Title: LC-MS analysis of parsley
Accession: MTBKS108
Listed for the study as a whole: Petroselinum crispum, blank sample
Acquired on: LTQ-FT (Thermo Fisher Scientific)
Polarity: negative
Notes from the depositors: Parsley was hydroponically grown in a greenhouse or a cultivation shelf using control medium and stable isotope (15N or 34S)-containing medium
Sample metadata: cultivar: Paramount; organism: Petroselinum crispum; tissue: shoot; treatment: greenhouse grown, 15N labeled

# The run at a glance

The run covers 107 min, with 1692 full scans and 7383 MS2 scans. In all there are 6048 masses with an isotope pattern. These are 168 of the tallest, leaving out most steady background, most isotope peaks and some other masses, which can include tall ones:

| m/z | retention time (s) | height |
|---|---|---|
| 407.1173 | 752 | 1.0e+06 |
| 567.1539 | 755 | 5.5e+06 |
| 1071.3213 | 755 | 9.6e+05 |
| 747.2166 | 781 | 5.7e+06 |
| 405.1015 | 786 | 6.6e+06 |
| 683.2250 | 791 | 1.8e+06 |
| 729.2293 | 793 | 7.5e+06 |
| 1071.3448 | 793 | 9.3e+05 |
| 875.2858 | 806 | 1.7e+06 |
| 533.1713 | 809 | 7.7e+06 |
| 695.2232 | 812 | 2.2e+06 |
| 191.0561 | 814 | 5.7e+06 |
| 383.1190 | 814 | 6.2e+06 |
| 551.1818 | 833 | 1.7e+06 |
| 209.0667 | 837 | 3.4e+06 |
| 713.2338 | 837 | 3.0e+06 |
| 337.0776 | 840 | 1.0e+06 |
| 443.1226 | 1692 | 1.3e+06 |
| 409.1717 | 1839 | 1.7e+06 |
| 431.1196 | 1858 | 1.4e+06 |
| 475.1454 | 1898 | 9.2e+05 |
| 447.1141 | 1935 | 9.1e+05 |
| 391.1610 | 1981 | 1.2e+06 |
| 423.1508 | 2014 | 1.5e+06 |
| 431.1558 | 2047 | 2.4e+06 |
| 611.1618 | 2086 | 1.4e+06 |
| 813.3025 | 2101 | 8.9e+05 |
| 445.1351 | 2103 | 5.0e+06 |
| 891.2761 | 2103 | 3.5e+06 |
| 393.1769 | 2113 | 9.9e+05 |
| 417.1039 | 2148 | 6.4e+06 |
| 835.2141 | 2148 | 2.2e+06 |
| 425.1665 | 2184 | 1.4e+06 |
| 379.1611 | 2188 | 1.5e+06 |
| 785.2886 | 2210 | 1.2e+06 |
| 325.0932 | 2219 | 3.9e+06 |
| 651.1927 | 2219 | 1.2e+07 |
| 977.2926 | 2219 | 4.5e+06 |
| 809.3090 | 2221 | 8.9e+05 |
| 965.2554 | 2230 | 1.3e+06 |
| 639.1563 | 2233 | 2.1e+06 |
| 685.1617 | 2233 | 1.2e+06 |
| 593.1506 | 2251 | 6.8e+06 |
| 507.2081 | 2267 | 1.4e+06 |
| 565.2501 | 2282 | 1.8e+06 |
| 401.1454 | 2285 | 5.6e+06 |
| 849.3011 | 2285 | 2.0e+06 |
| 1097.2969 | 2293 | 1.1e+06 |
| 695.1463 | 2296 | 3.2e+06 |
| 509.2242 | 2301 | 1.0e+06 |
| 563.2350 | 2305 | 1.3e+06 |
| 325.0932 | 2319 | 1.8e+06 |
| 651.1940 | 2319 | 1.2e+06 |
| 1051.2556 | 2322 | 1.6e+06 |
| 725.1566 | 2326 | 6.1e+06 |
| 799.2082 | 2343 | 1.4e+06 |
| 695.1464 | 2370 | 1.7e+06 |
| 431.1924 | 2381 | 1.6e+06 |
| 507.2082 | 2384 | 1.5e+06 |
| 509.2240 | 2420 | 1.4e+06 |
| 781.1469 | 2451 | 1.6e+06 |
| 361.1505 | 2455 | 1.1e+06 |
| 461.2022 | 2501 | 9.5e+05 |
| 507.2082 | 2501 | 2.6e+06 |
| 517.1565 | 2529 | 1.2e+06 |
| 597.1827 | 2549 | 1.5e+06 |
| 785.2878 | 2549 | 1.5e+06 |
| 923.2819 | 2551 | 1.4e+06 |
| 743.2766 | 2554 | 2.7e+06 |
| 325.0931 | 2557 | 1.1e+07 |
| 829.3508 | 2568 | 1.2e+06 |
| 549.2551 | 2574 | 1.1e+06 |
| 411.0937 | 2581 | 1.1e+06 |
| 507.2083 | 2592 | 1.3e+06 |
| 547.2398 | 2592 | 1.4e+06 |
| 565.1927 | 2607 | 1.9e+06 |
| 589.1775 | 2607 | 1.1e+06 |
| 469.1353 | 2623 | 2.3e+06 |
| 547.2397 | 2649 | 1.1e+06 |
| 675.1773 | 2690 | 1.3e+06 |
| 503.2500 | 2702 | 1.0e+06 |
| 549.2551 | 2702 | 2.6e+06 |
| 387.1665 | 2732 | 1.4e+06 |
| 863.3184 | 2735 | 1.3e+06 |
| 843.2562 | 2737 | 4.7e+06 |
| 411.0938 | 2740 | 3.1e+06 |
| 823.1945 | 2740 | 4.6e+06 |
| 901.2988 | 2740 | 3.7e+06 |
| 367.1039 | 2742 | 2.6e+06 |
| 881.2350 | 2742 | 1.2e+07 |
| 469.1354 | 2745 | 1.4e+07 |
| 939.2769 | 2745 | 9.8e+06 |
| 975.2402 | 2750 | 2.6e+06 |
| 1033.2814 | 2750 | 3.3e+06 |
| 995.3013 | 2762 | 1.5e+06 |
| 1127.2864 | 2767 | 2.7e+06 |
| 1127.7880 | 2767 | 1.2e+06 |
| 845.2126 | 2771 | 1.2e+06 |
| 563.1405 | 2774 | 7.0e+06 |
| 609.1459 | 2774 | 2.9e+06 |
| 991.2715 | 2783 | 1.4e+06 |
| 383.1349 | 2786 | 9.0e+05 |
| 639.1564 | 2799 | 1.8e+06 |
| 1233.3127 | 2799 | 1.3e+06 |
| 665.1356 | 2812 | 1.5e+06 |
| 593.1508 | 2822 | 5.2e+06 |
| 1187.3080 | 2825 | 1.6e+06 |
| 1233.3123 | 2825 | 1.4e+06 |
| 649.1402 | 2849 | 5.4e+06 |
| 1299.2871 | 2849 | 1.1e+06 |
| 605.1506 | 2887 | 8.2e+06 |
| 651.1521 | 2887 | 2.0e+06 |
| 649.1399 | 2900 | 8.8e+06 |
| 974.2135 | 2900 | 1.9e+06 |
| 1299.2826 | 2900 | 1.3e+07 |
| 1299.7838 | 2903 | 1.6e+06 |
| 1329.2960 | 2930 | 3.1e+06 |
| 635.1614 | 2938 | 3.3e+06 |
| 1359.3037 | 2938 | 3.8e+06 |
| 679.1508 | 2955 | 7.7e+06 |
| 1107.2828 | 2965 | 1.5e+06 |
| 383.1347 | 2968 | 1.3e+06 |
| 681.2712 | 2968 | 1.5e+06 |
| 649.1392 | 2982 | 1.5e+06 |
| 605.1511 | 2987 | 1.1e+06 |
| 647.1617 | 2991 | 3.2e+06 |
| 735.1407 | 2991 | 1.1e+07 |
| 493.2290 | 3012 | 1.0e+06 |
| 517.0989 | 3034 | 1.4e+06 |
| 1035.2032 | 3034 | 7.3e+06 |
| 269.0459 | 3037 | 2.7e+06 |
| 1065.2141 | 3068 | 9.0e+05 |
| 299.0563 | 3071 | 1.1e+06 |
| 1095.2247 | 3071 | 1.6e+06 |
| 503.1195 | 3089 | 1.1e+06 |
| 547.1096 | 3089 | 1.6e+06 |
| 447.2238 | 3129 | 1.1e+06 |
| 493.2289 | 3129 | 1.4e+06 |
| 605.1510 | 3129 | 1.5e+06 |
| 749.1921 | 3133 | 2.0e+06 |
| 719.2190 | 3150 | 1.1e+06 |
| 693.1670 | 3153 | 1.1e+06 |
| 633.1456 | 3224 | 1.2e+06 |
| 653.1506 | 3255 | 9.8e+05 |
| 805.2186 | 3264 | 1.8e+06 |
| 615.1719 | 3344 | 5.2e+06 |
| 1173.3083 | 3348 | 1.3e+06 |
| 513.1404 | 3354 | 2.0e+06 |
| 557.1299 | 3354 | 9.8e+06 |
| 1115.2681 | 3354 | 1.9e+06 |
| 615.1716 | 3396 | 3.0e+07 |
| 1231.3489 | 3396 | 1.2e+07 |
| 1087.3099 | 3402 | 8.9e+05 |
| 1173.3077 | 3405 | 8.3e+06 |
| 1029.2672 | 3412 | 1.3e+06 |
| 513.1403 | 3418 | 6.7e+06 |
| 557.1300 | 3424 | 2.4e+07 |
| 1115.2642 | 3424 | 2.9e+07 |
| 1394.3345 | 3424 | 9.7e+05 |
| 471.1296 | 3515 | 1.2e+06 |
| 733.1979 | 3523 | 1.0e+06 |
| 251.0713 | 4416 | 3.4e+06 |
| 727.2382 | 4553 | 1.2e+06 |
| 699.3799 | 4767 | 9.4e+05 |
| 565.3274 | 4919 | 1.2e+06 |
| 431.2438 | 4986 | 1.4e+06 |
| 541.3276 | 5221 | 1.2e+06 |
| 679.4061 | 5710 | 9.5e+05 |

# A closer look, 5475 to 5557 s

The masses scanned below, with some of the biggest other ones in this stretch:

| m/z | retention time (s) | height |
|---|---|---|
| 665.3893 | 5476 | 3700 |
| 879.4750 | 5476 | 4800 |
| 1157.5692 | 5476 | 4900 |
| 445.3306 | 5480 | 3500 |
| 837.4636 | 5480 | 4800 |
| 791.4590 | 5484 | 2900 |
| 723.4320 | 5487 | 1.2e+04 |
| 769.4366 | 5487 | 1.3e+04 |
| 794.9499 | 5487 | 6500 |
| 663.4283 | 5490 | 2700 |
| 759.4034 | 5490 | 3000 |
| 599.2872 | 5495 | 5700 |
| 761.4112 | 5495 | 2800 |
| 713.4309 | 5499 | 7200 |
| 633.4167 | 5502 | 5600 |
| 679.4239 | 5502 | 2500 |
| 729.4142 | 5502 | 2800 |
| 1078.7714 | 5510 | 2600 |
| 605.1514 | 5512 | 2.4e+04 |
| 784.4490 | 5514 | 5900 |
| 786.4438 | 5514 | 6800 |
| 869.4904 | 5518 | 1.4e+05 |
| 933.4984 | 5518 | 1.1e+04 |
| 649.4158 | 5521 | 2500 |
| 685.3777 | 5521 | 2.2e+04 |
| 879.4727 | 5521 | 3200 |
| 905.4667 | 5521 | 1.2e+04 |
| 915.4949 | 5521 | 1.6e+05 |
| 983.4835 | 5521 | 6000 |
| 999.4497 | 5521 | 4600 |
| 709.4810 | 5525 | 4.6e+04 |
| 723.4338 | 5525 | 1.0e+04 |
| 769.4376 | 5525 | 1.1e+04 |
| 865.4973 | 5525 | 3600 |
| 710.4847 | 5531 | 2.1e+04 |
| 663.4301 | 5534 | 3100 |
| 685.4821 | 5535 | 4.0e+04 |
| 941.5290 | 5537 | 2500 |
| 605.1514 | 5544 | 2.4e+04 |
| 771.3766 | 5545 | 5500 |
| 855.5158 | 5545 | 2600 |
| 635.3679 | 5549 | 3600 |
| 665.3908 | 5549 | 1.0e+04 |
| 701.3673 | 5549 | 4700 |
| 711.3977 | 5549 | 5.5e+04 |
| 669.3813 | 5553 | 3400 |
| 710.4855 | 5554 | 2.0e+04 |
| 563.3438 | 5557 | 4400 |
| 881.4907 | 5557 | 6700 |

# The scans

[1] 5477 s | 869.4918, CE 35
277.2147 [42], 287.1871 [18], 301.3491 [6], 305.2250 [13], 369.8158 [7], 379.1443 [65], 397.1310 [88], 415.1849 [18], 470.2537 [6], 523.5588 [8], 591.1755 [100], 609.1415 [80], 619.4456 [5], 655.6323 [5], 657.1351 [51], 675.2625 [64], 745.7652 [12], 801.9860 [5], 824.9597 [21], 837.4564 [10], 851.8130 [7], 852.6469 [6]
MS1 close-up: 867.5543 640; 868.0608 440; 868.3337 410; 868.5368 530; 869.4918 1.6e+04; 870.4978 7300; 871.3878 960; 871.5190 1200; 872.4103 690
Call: Tentative composition C45H73O16-. A better scan would help confirm this. Some main peaks are unassigned, so the spectrum may be mixed.

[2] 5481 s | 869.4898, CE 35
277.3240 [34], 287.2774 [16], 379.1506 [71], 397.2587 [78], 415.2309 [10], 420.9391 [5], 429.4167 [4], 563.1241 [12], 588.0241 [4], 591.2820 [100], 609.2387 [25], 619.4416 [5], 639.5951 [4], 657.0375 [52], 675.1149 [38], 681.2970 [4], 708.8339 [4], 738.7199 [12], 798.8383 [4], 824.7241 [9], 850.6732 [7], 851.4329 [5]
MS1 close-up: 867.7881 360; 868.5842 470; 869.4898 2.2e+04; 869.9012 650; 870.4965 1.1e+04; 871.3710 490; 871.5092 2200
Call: Tentative composition C45H73O16-. Estimated probability 0.59.
Fragment ions:
619.4416 C33H63O10-
609.2387 C26H41O16-
591.2820 C31H43O11-
397.2587 C22H37O6-
379.1506 C30H19-

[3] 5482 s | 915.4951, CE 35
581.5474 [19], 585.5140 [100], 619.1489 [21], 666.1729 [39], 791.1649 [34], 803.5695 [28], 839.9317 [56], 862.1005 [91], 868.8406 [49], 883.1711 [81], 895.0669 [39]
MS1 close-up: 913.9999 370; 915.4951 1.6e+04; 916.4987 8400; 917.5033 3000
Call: Appears at about the same time as scan 1, and the two masses fit one molecule, C45H74O16, as [M-H]- there and [M+HCOO]- here. So this ion is probably C46H75O18-.

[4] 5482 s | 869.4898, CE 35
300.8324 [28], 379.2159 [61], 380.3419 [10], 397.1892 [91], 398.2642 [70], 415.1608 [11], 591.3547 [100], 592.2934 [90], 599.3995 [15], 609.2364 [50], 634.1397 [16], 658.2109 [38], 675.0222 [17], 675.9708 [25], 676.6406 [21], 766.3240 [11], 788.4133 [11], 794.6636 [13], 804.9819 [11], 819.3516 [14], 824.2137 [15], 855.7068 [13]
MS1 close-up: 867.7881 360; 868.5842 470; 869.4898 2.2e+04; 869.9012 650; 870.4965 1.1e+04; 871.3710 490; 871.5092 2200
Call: Tentative composition C45H73O16-. A better scan would help confirm this.

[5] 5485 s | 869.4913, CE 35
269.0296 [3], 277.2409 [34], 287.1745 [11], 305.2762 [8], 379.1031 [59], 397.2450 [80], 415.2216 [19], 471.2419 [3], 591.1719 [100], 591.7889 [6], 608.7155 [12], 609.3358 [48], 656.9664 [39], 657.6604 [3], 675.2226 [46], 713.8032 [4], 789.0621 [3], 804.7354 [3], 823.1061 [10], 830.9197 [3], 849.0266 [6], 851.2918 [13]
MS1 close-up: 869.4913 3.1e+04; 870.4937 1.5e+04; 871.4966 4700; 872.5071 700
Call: Tentative composition C45H73O16-. A better scan would help confirm this.

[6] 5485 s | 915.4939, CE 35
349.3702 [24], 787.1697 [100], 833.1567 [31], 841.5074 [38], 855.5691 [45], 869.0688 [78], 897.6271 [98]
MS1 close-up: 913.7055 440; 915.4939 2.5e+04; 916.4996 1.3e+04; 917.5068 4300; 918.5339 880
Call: Appears at about the same time as scan 1, and together they fit one molecule, C45H74O16, as [M-H]- there and [M+HCOO]- here. That would make the ion C46H75O18-.

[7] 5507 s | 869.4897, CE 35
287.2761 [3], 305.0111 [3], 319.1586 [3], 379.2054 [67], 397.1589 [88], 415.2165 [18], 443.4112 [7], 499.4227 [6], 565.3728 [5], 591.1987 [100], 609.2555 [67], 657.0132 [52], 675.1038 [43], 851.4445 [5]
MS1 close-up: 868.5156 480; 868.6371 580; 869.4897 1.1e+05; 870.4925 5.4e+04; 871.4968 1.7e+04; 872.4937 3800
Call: Tentative composition C45H73O16-. Estimated probability 0.64.
Fragment ions:
609.2555 C30H41O13-
565.3728 C32H53O8-
443.4112 C27H55O4-
397.1589 C30H21O-
379.2054 C28H27O-

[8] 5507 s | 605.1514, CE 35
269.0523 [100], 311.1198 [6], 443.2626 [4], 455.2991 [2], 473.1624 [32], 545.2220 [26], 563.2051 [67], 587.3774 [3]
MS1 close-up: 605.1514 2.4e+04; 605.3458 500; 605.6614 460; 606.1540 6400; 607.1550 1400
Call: Tentative composition C28H29O15-. A better scan would help confirm this. Some main peaks are unassigned, so the spectrum may be mixed.

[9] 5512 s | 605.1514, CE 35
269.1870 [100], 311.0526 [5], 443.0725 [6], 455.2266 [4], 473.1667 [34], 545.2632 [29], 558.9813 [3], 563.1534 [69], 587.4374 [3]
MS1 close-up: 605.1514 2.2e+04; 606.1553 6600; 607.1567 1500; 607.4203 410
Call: Tentative composition C28H29O15-. A better scan would help confirm this. Some main peaks are unassigned, so the spectrum may be mixed.

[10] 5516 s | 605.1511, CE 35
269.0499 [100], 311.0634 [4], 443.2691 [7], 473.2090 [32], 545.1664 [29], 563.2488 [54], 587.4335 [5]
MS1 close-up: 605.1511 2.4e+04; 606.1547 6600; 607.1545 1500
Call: Tentative composition C28H29O15-. A better scan would help confirm this.

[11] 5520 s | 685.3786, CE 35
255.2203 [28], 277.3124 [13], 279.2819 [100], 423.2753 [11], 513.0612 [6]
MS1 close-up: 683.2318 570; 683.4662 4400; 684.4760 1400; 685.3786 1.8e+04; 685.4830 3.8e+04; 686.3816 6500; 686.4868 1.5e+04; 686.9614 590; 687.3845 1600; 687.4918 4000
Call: Formula candidates: C29H58N4O12P- 0.19. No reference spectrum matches. The spectrum may be mixed.

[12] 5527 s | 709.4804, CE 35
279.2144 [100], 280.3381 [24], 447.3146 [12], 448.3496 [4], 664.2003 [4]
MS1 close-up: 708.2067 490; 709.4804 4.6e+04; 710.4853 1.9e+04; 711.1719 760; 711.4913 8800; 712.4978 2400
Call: Tentative composition C40H70O8P-. A better scan would help confirm this.

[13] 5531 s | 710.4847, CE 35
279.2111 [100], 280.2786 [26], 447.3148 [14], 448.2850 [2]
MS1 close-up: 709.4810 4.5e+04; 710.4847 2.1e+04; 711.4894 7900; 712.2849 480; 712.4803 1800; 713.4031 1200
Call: Tentatively CCCCCC=CCC=CCCCCCCCC(=O)OCC(COP(=O)(O)OC)OC(=O)CCCCCCCC=CCC=CCCCCC or a related isomer (C40H71O8P, [M-H]-). The selected precursor is its M+1 isotope peak. Estimated probability 0.52.

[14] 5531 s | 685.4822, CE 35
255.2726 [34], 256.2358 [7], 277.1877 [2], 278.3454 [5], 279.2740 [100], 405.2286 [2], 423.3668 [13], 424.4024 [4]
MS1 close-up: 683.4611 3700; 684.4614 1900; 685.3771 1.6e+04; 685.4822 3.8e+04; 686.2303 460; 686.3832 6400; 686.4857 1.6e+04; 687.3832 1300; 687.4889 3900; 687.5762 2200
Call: Tentative composition C38H70O8P-. A better scan would help confirm this. Some main peaks are unassigned, so the spectrum may be mixed.

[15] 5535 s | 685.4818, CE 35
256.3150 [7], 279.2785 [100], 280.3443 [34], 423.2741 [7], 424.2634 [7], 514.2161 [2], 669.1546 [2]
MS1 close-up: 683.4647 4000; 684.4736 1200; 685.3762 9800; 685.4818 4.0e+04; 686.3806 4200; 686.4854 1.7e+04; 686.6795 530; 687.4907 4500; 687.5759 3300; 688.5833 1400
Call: Tentative composition C38H70O8P-. A better scan would help confirm this. Some main peaks are unassigned, so the spectrum may be mixed.

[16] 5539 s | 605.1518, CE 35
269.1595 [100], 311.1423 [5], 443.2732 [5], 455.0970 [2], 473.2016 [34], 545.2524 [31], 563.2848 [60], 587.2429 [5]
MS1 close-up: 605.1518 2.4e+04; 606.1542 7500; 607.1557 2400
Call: Tentative composition C28H29O15-. A better scan would help confirm this. Some main peaks are unassigned, so the spectrum may be mixed.

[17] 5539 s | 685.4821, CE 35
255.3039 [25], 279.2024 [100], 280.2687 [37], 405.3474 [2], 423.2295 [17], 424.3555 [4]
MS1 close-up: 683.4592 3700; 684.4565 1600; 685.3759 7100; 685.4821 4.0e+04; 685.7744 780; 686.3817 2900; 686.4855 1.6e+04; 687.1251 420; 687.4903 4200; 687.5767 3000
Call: Tentative composition C38H70O8P-. A better scan would help confirm this. Some main peaks are unassigned, so the spectrum may be mixed.

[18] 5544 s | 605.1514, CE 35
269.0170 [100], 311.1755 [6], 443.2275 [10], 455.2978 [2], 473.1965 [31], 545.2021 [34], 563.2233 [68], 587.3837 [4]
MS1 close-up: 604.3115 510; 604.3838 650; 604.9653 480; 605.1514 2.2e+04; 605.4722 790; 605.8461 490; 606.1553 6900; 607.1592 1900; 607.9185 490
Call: Tentative composition C28H29O15-. A better scan would help confirm this. Some main peaks are unassigned, so the spectrum may be mixed.

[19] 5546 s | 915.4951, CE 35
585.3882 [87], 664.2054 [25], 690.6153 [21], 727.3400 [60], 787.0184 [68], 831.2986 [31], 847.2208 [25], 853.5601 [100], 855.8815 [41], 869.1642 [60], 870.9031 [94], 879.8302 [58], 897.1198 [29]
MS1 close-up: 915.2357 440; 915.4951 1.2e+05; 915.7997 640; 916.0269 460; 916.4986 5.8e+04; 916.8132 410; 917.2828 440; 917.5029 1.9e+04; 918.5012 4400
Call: This mass peaks at the same time as that of scan 1, and together they fit one molecule, C45H74O16, as [M-H]- there and [M+HCOO]- here. So this ion is probably C46H75O18-.

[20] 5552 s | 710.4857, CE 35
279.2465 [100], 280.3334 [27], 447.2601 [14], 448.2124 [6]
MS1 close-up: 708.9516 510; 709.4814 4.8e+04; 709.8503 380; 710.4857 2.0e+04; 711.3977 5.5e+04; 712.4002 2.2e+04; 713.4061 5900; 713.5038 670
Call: Tentatively CCCCCC=CCC=CCCCCCCCC(=O)OCC(COP(=O)(O)OC)OC(=O)CCCCCCCC=CCC=CCCCCC or a related isomer (C40H71O8P, [M-H]-). The selected precursor is its M+1 isotope peak. Estimated probability 0.59.

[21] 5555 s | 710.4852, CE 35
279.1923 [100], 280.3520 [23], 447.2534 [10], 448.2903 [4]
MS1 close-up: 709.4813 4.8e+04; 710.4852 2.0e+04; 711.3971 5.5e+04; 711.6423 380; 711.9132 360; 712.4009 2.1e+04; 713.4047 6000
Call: Tentative composition C40H70O8P-. The selected precursor is its M+1 isotope peak.

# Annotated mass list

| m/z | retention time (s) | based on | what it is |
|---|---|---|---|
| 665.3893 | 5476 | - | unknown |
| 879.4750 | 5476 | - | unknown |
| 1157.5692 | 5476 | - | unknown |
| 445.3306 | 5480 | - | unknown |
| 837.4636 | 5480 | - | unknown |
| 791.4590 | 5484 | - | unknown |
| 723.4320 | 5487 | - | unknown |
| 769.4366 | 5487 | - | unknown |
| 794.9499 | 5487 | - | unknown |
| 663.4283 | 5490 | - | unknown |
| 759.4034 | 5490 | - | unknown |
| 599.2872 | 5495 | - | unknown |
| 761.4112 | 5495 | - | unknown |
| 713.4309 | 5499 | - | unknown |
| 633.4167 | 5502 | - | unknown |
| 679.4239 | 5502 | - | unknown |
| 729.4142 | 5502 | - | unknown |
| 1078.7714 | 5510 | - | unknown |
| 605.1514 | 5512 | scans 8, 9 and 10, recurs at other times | tentatively C28H29O15- (the spectrum may be mixed) (perhaps background, or a peak's tail) |
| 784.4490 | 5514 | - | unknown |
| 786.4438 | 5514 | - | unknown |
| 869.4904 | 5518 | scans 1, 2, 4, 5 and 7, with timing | probably [M-H]- of the molecule that gives 915.4949 (tentatively C45H74O16) |
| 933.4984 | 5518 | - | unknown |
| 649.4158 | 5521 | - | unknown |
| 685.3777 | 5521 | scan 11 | unknown |
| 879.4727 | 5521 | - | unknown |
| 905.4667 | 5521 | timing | probably [M+Cl]- of the molecule that gives 915.4949 (tentatively C45H74O16) |
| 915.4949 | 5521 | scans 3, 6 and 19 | tentatively C46H75O18- (the spectrum may be mixed), which with 869.4904, 905.4667 and 983.4835 fits [M+HCOO]- of C45H74O16 |
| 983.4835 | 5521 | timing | probably [M+HCOO+HCOONa]- of the molecule that gives 915.4949 (tentatively C45H74O16) |
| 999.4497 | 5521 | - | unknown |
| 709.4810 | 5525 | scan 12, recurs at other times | tentatively C40H70O8P- (perhaps background, or a peak's tail) |
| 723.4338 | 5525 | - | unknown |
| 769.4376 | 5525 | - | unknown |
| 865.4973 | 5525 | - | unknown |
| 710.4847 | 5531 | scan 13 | perhaps an isotope peak of C40H70O8P- |
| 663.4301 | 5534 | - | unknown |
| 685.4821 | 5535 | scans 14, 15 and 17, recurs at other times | tentatively C38H70O8P- (the spectrum may be mixed) (perhaps background, or a peak's tail) |
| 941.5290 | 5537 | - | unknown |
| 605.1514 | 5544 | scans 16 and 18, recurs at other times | tentatively C28H29O15- (the spectrum may be mixed) (perhaps background, or a peak's tail) |
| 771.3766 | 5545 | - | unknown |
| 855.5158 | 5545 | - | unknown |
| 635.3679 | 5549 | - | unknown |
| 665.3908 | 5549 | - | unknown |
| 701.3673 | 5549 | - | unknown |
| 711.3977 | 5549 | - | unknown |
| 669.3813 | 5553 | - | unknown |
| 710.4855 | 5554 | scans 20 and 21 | perhaps an isotope peak of C40H70O8P- |
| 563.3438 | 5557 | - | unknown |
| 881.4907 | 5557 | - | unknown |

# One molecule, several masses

- At 5521 s, 4 masses probably come from one molecule, C45H74O16: 915.4949 [M+HCOO]-, 869.4904 [M-H]-, 905.4667 [M+Cl]- and 983.4835 [M+HCOO+HCOONa]-.